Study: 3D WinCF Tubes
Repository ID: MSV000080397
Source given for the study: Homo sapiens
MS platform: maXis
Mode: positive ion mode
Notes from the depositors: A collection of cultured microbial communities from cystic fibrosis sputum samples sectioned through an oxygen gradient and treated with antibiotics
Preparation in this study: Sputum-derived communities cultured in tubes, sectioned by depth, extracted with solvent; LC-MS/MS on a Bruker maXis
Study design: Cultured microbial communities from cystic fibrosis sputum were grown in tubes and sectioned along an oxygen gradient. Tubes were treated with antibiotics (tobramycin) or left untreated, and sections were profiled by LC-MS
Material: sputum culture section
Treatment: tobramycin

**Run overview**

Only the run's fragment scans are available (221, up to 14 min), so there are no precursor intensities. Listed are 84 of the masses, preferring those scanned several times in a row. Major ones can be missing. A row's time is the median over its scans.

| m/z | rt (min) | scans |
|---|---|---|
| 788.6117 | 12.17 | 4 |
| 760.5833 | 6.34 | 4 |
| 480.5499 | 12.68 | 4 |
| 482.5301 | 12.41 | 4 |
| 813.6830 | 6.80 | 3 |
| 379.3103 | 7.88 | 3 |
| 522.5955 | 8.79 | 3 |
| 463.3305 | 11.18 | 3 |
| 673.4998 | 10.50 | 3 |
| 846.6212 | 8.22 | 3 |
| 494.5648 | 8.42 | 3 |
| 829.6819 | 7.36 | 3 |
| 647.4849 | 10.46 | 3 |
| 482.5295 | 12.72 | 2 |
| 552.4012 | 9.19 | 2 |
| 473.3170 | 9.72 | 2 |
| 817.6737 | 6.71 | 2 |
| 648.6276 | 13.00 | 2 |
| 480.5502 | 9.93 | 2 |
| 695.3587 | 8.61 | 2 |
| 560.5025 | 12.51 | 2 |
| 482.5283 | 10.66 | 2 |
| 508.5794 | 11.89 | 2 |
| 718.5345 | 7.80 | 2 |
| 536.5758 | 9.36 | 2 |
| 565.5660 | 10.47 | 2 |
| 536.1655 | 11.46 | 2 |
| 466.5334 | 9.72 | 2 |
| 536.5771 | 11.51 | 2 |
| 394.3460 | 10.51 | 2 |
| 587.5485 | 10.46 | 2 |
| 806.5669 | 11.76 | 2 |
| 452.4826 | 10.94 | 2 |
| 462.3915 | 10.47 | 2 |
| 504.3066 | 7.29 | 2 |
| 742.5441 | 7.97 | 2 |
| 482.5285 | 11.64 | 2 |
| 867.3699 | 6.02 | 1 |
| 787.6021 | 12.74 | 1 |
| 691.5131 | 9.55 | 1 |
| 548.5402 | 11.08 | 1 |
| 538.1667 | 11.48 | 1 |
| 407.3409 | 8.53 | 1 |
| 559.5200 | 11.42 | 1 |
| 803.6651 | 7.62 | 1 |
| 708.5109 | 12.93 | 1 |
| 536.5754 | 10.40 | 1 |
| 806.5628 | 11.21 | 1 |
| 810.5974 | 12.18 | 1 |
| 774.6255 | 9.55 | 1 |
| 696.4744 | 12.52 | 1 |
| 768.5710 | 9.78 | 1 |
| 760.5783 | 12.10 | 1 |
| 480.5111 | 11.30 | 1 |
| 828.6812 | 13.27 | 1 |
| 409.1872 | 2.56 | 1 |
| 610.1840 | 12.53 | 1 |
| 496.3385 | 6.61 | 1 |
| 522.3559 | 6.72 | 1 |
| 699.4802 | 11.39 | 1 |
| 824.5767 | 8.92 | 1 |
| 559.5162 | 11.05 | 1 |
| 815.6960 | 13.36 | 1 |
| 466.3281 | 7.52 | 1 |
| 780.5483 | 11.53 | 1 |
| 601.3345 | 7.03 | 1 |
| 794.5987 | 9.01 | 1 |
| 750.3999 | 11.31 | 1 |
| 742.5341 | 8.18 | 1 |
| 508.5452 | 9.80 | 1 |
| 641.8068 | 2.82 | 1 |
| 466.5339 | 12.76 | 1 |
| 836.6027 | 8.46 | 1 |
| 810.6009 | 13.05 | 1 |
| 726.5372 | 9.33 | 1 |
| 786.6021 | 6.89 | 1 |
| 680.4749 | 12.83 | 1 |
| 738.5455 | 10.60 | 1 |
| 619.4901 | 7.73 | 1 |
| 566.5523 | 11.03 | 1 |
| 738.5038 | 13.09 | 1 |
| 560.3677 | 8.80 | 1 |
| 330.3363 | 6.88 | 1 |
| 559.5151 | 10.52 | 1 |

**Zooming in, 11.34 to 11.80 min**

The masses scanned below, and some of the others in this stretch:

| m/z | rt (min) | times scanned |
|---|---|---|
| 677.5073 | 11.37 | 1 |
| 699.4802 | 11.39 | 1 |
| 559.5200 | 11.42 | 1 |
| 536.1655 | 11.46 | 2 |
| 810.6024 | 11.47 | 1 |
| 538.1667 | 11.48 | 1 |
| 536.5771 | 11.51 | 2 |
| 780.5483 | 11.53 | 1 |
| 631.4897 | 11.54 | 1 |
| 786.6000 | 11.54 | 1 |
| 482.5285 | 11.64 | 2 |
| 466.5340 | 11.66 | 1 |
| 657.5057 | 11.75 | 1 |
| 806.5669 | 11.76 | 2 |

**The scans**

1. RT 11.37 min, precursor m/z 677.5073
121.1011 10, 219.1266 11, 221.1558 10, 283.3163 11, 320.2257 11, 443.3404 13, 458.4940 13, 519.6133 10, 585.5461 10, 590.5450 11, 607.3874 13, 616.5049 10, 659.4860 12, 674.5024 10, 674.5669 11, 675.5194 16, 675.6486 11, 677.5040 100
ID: Tentative composition C37H70N2NaO7+. Another ion of the same compound would help confirm this.

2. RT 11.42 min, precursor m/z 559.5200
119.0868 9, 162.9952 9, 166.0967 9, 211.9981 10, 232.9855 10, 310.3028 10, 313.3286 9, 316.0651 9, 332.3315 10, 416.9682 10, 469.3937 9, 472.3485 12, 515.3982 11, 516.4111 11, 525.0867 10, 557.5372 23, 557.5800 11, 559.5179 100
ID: Tentative composition C34H68N2NaO2+. Another ion of the same compound would help confirm this.

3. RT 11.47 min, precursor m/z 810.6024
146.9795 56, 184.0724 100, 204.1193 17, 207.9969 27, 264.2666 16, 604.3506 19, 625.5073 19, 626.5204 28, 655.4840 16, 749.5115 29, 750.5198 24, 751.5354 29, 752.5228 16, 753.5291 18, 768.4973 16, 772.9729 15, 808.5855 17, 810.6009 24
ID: Ion C46H85NO8P+, likely [M+H]+ of C46H84NO8P; structure open.

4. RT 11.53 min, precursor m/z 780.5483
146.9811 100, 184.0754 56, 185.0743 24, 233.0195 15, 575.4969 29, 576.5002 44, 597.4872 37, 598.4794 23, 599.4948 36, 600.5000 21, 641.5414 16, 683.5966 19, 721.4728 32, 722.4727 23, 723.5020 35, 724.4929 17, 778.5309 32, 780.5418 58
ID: Probably PC 34:2, C42H80NO8P, as [M+Na]+.
Assigned peaks: m/z 780.5418 C42H80NNaO8P+ precursor | m/z 722.4727 C38H70NNaO8P+ loss of C4H10 | m/z 721.4728 C39H71NaO8P+ loss of C3H9N | m/z 600.5000 C38H66NO4+ | m/z 146.9811 C2H5NaO4P+

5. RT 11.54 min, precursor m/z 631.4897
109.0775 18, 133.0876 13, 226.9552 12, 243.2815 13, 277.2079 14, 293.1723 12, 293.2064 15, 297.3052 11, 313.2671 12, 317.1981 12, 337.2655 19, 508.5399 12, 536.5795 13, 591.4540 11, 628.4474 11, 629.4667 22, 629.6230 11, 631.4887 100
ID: Tentative composition C39H67O6+. This scan alone may not settle the call. Some main peaks are unassigned, so the spectrum may be mixed.

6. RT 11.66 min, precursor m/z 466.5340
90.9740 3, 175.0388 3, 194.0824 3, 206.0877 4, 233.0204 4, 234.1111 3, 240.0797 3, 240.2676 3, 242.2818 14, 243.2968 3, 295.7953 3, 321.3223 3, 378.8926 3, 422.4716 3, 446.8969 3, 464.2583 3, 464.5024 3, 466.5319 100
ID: Tentative composition C32H68N+.

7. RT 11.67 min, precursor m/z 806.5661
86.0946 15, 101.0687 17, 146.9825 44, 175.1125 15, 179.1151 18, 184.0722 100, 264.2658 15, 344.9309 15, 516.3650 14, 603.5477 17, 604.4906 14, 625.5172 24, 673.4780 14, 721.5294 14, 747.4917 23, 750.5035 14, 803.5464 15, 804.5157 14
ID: Tentative composition C46H81NO8P+. Likely class: Glycerophospholipids.
Assigned peaks: m/z 750.5035 C42H73NO8P+ loss of C4H8 | m/z 747.4917 C43H72O8P+ loss of C3H9N | m/z 604.4906 C37H66NO5+ | m/z 264.2658 C18H34N+ | m/z 175.1125 C12H15O+ | m/z 146.9825 C4H4O4P+

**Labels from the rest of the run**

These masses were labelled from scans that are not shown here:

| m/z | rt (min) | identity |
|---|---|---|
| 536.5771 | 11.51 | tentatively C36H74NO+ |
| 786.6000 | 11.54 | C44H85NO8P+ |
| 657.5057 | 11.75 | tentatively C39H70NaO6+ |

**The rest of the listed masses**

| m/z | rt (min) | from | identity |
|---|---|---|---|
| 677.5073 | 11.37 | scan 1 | tentatively C37H70N2NaO7+ |
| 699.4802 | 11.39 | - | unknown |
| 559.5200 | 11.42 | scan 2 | tentatively C34H68N2NaO2+ |
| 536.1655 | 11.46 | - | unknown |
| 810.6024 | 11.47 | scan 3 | probably C46H84NO8P [M+H]+ |
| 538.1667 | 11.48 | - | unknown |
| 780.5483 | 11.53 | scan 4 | likely PC 34:2, C42H80NO8P [M+Na]+ |
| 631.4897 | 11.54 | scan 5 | tentatively C39H67O6+ (the spectrum may be mixed) |
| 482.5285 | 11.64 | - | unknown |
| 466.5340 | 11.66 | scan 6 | tentatively C32H68N+ |
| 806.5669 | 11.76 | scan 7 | tentatively C46H81NO8P+ |